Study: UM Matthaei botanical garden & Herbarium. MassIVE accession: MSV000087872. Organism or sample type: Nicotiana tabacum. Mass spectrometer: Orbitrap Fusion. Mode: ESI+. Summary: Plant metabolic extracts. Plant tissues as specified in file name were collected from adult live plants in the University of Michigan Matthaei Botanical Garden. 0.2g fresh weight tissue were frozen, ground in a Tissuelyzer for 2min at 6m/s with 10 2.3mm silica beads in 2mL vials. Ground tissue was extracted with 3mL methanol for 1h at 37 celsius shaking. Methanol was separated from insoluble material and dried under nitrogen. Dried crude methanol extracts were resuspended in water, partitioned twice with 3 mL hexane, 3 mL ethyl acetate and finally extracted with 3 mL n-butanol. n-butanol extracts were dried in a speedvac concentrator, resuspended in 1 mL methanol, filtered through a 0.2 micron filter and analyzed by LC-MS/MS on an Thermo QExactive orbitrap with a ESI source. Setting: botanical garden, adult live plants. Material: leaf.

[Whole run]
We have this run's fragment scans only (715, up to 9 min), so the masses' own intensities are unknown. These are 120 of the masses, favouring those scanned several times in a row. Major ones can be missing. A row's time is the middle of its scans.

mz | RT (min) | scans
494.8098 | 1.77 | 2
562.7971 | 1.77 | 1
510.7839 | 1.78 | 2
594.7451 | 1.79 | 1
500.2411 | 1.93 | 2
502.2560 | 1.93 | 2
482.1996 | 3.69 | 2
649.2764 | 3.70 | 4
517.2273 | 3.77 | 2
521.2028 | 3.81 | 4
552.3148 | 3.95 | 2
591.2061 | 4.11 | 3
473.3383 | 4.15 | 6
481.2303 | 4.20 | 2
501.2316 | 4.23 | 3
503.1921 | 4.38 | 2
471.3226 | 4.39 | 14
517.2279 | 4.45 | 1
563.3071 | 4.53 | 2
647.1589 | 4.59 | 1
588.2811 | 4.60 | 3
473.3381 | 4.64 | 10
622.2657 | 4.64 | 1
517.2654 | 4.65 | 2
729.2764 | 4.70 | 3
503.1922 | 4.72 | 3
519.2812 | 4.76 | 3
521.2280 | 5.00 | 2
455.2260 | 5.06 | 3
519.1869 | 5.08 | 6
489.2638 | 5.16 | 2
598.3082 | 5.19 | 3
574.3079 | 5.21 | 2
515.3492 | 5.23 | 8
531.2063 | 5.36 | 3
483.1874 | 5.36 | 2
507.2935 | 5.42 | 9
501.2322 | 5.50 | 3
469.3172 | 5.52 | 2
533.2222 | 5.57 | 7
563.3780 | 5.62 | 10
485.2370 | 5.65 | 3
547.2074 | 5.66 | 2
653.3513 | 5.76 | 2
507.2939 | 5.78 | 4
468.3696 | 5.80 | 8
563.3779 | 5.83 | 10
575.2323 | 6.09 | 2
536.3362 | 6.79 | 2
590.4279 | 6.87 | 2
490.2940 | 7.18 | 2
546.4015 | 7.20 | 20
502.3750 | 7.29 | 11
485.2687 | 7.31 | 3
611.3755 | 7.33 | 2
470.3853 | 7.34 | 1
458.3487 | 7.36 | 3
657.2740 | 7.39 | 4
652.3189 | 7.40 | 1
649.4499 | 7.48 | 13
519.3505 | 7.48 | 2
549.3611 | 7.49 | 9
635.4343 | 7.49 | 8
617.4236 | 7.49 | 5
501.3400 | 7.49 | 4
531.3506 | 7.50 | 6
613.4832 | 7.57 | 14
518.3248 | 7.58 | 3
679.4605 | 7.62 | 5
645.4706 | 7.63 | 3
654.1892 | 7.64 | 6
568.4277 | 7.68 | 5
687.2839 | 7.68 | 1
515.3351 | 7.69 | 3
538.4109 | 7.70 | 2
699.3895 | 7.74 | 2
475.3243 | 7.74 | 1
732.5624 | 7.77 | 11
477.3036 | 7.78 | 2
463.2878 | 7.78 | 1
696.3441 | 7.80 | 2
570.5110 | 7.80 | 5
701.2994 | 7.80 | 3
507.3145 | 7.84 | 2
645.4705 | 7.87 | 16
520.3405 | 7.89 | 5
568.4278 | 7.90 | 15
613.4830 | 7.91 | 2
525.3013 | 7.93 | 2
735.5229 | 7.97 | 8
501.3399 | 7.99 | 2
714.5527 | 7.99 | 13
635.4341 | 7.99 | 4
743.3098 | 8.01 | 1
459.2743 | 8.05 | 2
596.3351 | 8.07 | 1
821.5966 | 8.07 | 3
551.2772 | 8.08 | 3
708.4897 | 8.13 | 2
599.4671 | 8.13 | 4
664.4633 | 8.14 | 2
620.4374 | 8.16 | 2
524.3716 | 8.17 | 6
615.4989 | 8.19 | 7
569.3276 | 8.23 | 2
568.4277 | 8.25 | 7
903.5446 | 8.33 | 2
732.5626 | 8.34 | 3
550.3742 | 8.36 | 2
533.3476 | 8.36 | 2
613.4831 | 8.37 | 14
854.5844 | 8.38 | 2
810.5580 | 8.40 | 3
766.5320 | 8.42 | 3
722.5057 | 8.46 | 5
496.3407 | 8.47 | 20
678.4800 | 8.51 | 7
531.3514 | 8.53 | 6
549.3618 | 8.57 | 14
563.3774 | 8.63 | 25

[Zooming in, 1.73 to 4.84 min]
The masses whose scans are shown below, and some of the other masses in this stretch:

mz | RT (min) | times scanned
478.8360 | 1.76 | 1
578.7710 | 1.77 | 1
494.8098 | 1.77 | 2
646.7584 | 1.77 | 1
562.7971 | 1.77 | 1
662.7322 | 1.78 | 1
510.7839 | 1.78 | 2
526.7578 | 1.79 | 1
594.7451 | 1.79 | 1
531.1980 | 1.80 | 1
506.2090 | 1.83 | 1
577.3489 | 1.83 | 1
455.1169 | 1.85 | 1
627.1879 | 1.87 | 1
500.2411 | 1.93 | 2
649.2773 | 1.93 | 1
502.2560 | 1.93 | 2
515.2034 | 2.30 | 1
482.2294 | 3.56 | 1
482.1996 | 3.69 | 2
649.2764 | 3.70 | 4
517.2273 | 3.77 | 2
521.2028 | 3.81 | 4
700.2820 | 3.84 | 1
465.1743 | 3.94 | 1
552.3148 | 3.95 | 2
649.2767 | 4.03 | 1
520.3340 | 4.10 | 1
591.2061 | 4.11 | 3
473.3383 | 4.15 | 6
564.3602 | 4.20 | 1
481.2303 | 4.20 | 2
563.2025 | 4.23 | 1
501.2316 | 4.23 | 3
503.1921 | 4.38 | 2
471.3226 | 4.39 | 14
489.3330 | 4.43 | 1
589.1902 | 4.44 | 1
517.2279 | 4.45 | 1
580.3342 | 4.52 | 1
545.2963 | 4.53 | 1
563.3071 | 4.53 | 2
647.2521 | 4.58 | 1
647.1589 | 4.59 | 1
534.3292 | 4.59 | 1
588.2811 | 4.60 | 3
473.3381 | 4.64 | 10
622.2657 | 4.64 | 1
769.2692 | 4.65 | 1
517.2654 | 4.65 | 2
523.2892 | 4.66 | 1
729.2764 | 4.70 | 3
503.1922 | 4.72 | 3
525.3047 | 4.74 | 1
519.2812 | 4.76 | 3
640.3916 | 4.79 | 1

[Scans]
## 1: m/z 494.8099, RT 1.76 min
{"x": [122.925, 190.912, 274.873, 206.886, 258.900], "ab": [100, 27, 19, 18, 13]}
Reads as inorganic or metal-containing ion. (p = 0.80)

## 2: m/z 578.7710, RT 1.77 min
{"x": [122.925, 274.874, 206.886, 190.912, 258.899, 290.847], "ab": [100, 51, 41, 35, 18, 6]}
Reads as inorganic or metal-containing ion. (p = 0.80)

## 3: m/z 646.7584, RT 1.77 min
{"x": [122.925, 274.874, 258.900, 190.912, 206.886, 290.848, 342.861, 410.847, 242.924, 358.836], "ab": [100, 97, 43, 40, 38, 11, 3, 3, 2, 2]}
Reads as inorganic or metal-containing ion. (p = 0.80)

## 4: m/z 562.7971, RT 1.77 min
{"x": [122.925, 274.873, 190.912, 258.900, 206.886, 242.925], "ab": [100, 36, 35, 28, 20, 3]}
Reads as inorganic or metal-containing ion. (p = 0.80)

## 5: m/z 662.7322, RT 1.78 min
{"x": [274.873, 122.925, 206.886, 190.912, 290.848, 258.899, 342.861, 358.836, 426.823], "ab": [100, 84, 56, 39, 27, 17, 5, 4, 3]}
Reads as inorganic or metal-containing ion. (p = 0.80)

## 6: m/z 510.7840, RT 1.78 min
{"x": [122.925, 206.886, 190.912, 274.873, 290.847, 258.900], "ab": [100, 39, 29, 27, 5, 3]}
Reads as inorganic or metal-containing ion. (p = 0.80)

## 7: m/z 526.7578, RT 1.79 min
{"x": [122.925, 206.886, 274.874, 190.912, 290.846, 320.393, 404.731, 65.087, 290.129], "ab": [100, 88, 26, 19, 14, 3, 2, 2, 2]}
Reads as inorganic or metal-containing ion. (p = 0.80)

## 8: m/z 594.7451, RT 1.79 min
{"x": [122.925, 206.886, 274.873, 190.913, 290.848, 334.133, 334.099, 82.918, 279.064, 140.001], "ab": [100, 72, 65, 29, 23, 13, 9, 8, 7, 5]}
Reads as inorganic or metal-containing ion. (p = 0.80)

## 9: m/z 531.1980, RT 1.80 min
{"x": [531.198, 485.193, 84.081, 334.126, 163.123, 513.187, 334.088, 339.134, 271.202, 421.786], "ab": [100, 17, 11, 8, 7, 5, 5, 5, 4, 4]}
Losses from the precursor: CH2O2 to 485.193. Fragments with one fitting formula: 84.081 C5H10N+. Ranked ion formulas (unconfirmed): C24H31ClF3N4O4+ 0.11.

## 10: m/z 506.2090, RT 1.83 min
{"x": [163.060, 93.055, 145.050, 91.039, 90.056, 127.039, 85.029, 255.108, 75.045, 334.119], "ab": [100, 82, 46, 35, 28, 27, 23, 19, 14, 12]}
Ion formula probably C18H36NO15+. (p = 0.83).
Peaks: 75.045 C3H7O2+; 85.029 C4H5O2+; 91.039 C3H7O3+; 93.055 C3H9O3+; 127.039 C6H7O3+; 145.050 C6H9O4+; 163.060 C6H11O5+; 255.108 C9H19O8+

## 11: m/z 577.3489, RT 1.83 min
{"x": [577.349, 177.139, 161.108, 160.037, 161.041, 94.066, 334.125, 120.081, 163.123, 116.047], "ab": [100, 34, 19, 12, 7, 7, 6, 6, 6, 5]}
Fragments with one fitting formula: 163.123 C10H15N2+, 161.108 C10H13N2+, 120.081 C8H10N+, 94.066 C6H8N+.

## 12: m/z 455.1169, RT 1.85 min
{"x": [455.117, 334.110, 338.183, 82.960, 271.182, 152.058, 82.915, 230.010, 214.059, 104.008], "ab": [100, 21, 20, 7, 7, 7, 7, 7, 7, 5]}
Ion formula probably C18H24NaO12+. This ion alone may not settle the call.

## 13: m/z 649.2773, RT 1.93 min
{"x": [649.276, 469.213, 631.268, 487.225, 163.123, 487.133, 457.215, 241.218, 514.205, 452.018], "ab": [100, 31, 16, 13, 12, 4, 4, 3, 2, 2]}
Losses from the precursor: H2O to 631.268, C6H10O5 to 487.225.

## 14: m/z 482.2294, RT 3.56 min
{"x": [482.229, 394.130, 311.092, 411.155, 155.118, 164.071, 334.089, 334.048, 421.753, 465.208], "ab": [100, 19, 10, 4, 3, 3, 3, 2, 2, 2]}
Ion formula probably C24H34NO9+. What was isolated is the M+2 isotope of that ion.

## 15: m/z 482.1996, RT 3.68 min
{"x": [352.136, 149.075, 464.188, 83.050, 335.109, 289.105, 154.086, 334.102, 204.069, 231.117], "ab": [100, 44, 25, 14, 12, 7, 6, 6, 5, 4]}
C19H36N3O7S2+; most likely C19H35N3O7S2 as [M+H]+. No structure assigned. (p = 0.87). Class: Carboxylic acids and derivatives.
Peaks: 83.050 C5H7O+; 149.075 C5H13N2OS+; 154.086 C8H12NO2+; 334.102 C10H24NO7S2+; 335.109 C16H19N2O4S+; 352.136 C13H26N3O4S2+; 464.188 C19H34N3O6S2+ (H2O lost)

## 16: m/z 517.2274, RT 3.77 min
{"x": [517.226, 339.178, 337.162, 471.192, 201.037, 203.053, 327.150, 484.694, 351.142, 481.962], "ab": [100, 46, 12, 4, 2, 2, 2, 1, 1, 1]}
C22H38NaO12+; most likely C22H38O12 as [M+Na]+. No structure assigned. (p = 0.98).
Peaks: 201.037 C6H10NaO6+; 203.053 C6H12NaO6+; 337.162 C16H26NaO6+; 339.178 C16H28NaO6+; 517.226 C22H38NaO12+ precursor
Candidates for C22H38O12 [M+Na]+, with the chance of each: C=CC(C)(CCC=C(C)COC1OC(CO)C(O)C(O)C1O)OC1OC(CO)C(O)C(O)C1O (in silico) 15%; CC(=CCOC1OC(CO)C(O)C(O)C1O)CCC=C(C)COC1OC(CO)C(O)C(O)C1O 13%; none of these 72%

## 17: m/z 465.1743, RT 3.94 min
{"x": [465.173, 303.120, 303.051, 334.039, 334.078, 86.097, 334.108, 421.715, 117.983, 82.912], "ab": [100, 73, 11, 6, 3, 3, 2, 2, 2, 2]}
Ion formula probably C21H30NaO10+. A better scan would help confirm this. (p = 0.66).
Peaks: 303.120 C15H20NaO5+; 465.173 C21H30NaO10+ precursor

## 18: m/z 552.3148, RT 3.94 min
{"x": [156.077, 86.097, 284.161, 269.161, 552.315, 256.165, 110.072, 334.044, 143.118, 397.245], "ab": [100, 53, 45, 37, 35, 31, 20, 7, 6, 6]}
C25H42N7O7+; most likely C25H41N7O7 as [M+H]+. No structure assigned. (p = 0.98). Class: Polypeptides.
Peaks: 86.097 C5H12N+; 110.072 C5H8N3+; 156.077 C6H10N3O2+; 256.165 C10H20N6O2+•; 284.161 C13H22N3O4+; 552.315 C25H42N7O7+ precursor

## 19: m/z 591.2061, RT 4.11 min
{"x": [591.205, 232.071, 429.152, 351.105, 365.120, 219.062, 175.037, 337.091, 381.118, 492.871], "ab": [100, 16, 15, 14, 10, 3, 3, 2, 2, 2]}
[M+Na]+ of C27H36O13; a weak lead is Citrusin B, COc1cc(C(O)C(CO)Oc2c(OC)cc(C=CCO)cc2OC)ccc1OC1OC(CO)C(O)C(O)C1O or something close to it. (p = 0.61). Class: Lignan glycosides.
Peaks: 175.037 C8H8NaO3+; 232.071 C11H13NaO4+•; 337.091 C14H18NaO8+; 351.105 C15H20NaO8+; 591.205 C27H36NaO13+ precursor

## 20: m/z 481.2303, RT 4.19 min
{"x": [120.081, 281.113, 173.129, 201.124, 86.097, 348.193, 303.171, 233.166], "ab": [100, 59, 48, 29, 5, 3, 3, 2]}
C22H33N4O8+; most likely C22H32N4O8 as [M+H]+. No structure assigned. (p = 1.00). Class: Polypeptides.
Peaks: 86.097 C5H12N+; 120.081 C8H10N+; 173.129 C8H17N2O2+; 201.124 C9H17N2O3+; 281.113 C13H17N2O5+
Candidates for C22H32N4O8 [M+H]+, with the chance of each: CC(C)CC(NC(=O)C(N)CO)C(=O)NC(Cc1ccccc1)C(=O)NC(CC(=O)O)C(=O)O (in silico) 15%; CCC(C)C(NC(=O)C(N)CO)C(=O)NC(Cc1ccccc1)C(=O)NC(CC(=O)O)C(=O)O (in silico) 6%; none of these 79%

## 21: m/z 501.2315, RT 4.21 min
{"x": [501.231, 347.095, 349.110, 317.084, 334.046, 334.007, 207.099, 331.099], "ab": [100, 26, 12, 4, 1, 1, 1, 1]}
Ion formula probably C22H38NaO11+. (p = 0.77).
Peaks: 317.084 C11H18NaO9+; 347.095 C12H20NaO10+; 349.110 C12H22NaO10+; 501.231 C22H38NaO11+ precursor

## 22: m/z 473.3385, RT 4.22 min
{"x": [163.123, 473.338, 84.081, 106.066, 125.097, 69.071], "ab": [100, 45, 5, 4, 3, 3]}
Ion formula probably C28H45N2O4+. (p = 0.79).
Peaks: 84.081 C5H10N+; 106.066 C7H8N+; 163.123 C10H15N2+; 473.338 C28H45N2O4+ precursor

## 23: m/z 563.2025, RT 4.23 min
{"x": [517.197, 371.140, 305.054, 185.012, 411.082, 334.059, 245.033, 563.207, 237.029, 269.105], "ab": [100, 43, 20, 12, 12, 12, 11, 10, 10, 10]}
Ranked ion formulas (unconfirmed): C30H31N2O9+ 0.45.

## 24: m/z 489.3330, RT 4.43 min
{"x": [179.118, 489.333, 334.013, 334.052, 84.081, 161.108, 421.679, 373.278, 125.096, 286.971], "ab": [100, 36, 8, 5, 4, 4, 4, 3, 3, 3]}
Ranked ion formulas (unconfirmed): C28H45N2O5+ 0.21.

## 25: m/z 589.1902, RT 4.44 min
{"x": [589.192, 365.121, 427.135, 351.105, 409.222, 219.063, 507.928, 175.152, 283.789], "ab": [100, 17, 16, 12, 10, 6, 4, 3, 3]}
Ion formula C27H34NaO13+; adduct and structure open. A better scan would help confirm this.

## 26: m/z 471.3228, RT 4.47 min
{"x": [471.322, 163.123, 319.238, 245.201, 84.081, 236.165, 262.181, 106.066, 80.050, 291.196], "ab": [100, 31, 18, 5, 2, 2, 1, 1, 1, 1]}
Fragments with one fitting formula: 163.123 C10H15N2+, 84.081 C5H10N+. Ranked ion formulas (unconfirmed): C28H43N2O4+ 0.26.

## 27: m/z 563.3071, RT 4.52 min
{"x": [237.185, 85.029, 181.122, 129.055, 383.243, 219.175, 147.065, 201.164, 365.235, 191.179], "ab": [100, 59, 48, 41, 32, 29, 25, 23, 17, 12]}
C27H47O12+; most likely C27H46O12 as [M+H]+. No structure assigned. (p = 0.82).
Peaks: 85.029 C4H5O2+; 129.055 C6H9O3+; 147.065 C6H11O4+; 181.122 C11H17O2+; 201.164 C15H21+; 219.175 C15H23O+; 237.185 C15H25O2+; 365.235 C21H33O5+; 383.243 C21H35O6+

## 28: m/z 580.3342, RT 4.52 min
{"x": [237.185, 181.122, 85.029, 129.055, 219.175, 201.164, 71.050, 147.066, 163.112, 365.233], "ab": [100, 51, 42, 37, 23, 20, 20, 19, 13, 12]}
Appears at about the same time as scan 27, and together they fit one molecule, C27H46O12, as [M+H]+ there and [M+NH4]+ here. The ion is then C27H50NO12+.
Peaks: 71.050 C4H7O+; 85.029 C4H5O2+; 129.055 C6H9O3+; 147.066 C6H11O4+; 163.112 C11H15O+; 181.122 C11H17O2+; 201.164 C15H21+; 219.175 C15H23O+; 237.185 C15H25O2+

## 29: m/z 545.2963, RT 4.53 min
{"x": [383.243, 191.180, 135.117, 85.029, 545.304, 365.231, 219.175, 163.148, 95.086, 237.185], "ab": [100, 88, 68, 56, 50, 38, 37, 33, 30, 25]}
Ranked ion formulas (unconfirmed): C27H45O11+ 0.80. The first would be C27H44O11 as [M+H]+. Under C27H45O11+: assigned product ions: 383.243 C21H35O6+, 237.185 C15H25O2+, 219.175 C15H23O+, 191.180 C14H23+, 163.148 C12H19+, 135.117 C10H15+, 95.086 C7H11+, 85.029 C4H5O2+.

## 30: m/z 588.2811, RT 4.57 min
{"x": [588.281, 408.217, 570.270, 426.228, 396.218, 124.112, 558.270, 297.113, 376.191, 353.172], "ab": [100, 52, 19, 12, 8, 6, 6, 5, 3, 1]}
C31H42NO10+; most likely C31H41NO10 as [M+H]+. No structure assigned. (p = 0.89).
Peaks: 124.112 C8H14N+; 297.113 C18H17O4+; 376.191 C24H26NO3+; 396.218 C24H30NO4+; 408.217 C25H30NO4+; 426.228 C25H32NO5+; 558.270 C30H40NO9+ (CH2O lost); 570.270 C31H40NO9+ (H2O lost); 588.281 C31H42NO10+ precursor

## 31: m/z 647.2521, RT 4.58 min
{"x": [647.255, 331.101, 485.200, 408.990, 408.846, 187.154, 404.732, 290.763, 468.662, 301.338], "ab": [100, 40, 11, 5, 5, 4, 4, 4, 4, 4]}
Ion formula probably C36H39O11+. A better scan would help confirm this.

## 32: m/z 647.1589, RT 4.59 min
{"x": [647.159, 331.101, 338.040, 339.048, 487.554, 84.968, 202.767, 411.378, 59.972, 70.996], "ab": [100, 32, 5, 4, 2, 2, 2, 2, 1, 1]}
[M+Na]+ of C28H32O16; probably isorhamnetin-3-O-rutinoside, COc1cc(-c2oc3cc(O)cc(O)c3c(=O)c2OC2OC(COC3OC(C)C(O)C(O)C3O)C(O)C(O)C2O)ccc1O or a near isomer. (p = 0.85). Class: Flavonoids.
Peaks: 331.101 C12H20NaO9+; 338.040 C16H11NaO7+•; 339.048 C16H12NaO7+; 647.159 C28H32NaO16+ precursor

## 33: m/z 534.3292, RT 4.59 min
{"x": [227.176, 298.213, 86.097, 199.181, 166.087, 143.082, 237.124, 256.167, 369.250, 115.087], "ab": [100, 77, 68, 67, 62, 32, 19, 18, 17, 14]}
C27H44N5O6+; most likely C27H43N5O6 as [M+H]+. No structure assigned. (p = 1.00). Class: Polypeptides.
Peaks: 86.097 C5H12N+; 115.087 C5H11N2O+; 143.082 C6H11N2O2+; 166.087 C9H12NO2+; 199.181 C11H23N2O+; 227.176 C12H23N2O2+; 237.124 C12H17N2O3+; 256.167 C12H22N3O3+; 298.213 C15H28N3O3+; 369.250 C18H33N4O4+
Candidates for C27H43N5O6 [M+H]+, with the chance of each: CC(C)CC(N)C(=O)NC(CC(C)C)C(=O)NC(C)C(=O)NC(C)C(=O)NC(Cc1ccccc1)C(=O)O (in silico) 8%; CCC(C)C(N)C(=O)NC(CC(C)C)C(=O)NC(C)C(=O)NC(C)C(=O)NC(Cc1ccccc1)C(=O)O (in silico) 3%; none of these 89%

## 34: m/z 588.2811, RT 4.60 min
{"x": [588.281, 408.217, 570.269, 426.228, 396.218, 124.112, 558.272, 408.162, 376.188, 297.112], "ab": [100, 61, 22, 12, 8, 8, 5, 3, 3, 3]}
C31H42NO10+; most likely C31H41NO10 as [M+H]+. No structure assigned. (p = 0.89).
Peaks: 124.112 C8H14N+; 396.218 C24H30NO4+; 426.228 C25H32NO5+; 558.272 C30H40NO9+ (CH2O lost); 588.281 C31H42NO10+ precursor

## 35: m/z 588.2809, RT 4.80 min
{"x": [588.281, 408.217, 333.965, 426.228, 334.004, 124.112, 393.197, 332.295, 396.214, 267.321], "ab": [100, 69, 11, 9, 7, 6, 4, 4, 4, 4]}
Fragments with one fitting formula: 124.112 C8H14N+. Ranked ion formulas (unconfirmed): C31H42NO10+ 0.28.

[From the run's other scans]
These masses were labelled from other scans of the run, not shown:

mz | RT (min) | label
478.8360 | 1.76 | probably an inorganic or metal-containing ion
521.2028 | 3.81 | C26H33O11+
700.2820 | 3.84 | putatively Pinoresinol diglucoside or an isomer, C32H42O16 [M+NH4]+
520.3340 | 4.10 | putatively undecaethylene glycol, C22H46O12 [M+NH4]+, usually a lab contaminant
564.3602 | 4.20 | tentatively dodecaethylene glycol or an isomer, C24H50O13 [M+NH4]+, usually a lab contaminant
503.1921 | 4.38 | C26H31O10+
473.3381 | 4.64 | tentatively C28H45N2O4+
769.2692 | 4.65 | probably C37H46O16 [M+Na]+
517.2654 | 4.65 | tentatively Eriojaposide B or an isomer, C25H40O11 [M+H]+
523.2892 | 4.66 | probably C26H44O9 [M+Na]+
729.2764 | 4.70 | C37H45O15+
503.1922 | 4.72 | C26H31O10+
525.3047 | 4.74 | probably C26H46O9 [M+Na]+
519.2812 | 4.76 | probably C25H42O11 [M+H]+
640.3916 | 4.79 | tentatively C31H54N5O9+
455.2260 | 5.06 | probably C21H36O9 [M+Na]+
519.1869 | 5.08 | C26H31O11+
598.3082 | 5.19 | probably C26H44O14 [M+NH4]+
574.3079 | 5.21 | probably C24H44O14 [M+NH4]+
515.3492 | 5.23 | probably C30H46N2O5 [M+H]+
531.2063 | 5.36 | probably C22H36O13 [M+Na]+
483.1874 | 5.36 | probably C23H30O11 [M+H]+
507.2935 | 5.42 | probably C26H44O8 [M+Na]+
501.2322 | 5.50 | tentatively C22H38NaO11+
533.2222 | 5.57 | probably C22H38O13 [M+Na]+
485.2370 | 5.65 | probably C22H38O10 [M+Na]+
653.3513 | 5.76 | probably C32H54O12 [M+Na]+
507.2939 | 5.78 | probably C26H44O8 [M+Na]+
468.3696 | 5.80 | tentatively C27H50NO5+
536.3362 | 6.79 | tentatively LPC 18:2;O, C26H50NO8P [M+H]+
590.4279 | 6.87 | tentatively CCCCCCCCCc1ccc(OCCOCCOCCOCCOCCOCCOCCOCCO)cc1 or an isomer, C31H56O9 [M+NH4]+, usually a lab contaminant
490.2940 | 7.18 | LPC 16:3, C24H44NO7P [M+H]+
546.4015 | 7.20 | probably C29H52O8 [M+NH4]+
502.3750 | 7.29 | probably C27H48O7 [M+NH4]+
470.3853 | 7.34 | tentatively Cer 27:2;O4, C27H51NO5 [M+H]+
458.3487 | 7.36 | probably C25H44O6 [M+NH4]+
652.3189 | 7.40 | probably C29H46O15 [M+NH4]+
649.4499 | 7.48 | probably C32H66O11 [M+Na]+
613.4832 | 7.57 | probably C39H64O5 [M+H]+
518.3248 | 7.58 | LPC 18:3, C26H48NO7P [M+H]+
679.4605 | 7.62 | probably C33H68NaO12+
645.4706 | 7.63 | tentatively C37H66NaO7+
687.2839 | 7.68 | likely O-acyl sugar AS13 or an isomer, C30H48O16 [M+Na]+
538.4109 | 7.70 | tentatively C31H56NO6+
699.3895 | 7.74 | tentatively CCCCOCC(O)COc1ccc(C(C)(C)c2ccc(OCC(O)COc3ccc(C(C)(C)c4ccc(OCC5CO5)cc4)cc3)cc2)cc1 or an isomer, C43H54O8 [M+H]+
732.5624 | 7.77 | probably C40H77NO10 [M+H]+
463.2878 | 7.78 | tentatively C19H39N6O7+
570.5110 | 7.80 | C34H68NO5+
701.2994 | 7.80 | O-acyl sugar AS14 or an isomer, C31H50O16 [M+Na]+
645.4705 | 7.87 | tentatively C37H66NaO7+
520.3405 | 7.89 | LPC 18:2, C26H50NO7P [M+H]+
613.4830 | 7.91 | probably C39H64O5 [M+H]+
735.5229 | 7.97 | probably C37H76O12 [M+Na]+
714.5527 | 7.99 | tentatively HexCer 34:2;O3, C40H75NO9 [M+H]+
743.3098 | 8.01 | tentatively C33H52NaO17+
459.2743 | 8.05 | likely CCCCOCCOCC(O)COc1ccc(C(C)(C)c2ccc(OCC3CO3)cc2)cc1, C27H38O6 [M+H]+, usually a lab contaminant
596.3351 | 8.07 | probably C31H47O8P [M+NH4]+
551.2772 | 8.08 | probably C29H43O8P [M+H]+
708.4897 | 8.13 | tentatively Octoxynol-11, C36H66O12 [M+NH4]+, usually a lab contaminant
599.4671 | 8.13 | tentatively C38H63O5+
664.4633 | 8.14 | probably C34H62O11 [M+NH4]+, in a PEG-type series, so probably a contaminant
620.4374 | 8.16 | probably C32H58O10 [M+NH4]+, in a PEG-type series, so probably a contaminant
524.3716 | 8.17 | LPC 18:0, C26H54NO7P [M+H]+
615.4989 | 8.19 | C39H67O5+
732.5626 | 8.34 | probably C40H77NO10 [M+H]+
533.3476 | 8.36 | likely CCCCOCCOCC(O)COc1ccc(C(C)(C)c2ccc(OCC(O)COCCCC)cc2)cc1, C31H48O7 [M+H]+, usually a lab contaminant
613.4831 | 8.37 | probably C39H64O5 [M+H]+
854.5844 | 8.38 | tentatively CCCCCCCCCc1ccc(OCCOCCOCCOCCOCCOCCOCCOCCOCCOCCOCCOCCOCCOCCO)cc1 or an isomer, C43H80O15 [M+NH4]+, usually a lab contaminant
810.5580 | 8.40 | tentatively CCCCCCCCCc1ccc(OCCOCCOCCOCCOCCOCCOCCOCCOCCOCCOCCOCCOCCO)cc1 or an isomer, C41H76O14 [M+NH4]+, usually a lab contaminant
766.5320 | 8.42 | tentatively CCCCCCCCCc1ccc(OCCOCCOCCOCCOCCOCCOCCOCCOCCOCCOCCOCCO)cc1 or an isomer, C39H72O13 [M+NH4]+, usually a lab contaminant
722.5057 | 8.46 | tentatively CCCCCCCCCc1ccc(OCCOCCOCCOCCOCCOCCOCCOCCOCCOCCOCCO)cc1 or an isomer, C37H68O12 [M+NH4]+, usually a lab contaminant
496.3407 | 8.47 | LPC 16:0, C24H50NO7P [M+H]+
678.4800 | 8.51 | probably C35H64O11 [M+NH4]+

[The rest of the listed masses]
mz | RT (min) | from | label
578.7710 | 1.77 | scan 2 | probably an inorganic or metal-containing ion
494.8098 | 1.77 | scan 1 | probably an inorganic or metal-containing ion
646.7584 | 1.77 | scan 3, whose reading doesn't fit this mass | unassigned
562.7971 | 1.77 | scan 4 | probably an inorganic or metal-containing ion
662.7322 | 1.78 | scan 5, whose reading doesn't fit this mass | unassigned
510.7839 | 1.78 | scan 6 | probably an inorganic or metal-containing ion
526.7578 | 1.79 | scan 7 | probably an inorganic or metal-containing ion
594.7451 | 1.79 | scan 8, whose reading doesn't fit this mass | unassigned
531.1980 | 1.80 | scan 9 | unassigned
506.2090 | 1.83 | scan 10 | tentatively C18H36NO15+
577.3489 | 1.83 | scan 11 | unassigned
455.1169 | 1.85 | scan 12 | tentatively C18H24NaO12+
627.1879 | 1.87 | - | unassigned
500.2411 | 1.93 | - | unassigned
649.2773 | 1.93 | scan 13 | unassigned
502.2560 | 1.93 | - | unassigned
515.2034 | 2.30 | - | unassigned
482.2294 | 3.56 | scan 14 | perhaps an isotope peak of C24H34NO9+
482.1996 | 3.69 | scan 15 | probably C19H35N3O7S2 [M+H]+
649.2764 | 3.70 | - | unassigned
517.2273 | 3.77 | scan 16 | probably C22H38O12 [M+Na]+
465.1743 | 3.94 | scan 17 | tentatively C21H30NaO10+
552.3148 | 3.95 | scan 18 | probably C25H41N7O7 [M+H]+
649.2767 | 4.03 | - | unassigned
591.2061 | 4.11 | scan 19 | tentatively Citrusin B or an isomer, C27H36O13 [M+Na]+
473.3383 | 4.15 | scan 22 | tentatively C28H45N2O4+
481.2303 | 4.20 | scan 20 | probably C22H32N4O8 [M+H]+
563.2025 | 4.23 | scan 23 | unassigned
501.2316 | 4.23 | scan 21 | tentatively C22H38NaO11+
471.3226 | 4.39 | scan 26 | unassigned
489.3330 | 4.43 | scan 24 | unassigned
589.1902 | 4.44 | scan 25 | probably C27H34NaO13+
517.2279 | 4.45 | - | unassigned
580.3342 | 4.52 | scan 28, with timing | probably [M+NH4]+ of the molecule that gives 563.3071 (C27H46O12)
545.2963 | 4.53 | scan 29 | unassigned
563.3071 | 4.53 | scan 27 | probably C27H46O12 [M+H]+
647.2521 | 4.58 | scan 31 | tentatively C36H39O11+
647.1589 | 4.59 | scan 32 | likely isorhamnetin-3-O-rutinoside or an isomer, C28H32O16 [M+Na]+
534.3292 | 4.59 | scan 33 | probably C27H43N5O6 [M+H]+
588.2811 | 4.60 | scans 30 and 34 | probably C31H41NO10 [M+H]+
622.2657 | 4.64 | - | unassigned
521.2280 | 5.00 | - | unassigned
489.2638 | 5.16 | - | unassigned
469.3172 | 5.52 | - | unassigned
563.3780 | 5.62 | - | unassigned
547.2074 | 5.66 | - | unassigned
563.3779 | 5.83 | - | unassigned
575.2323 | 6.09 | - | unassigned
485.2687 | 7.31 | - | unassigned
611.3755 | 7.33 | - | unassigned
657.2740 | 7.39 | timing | probably [M+Na]+ of the molecule that gives 652.3189 (C29H46O15)
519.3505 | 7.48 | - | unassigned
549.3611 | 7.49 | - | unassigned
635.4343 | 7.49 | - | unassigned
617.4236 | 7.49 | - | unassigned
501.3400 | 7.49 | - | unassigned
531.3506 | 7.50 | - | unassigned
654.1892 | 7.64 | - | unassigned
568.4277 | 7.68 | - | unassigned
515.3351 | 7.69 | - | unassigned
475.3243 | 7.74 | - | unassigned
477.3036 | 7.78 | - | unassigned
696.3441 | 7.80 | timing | probably [M+NH4]+ of the molecule that gives 701.2994 (O-acyl sugar AS14 or an isomer)
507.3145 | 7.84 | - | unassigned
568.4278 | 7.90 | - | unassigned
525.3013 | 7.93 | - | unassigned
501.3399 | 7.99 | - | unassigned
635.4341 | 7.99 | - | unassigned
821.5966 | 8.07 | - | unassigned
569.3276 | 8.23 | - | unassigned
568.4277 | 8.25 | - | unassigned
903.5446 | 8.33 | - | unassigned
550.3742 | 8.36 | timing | probably [M+NH4]+ of the molecule that gives 533.3476 (C31H48O7), usually a lab contaminant
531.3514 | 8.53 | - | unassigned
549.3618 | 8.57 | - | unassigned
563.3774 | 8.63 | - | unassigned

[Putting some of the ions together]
- At 4.53 min, 2 masses probably come from one molecule, C27H46O12: 563.3071 [M+H]+ and 580.3342 [M+NH4]+.
- At 7.40 min, 2 masses probably come from one molecule, C29H46O15: 652.3189 [M+NH4]+ and 657.2740 [M+Na]+.
- At 7.80 min, 2 masses probably come from one molecule, O-acyl sugar AS14 or an isomer (C31H50O16): 701.2994 [M+Na]+ and 696.3441 [M+NH4]+.
- At 8.36 min, 2 masses probably come from one molecule, likely CCCCOCCOCC(O)COc1ccc(C(C)(C)c2ccc(OCC(O)COCCCC)cc2)cc1 (C31H48O7), usually a lab contaminant: 533.3476 [M+H]+ and 550.3742 [M+NH4]+.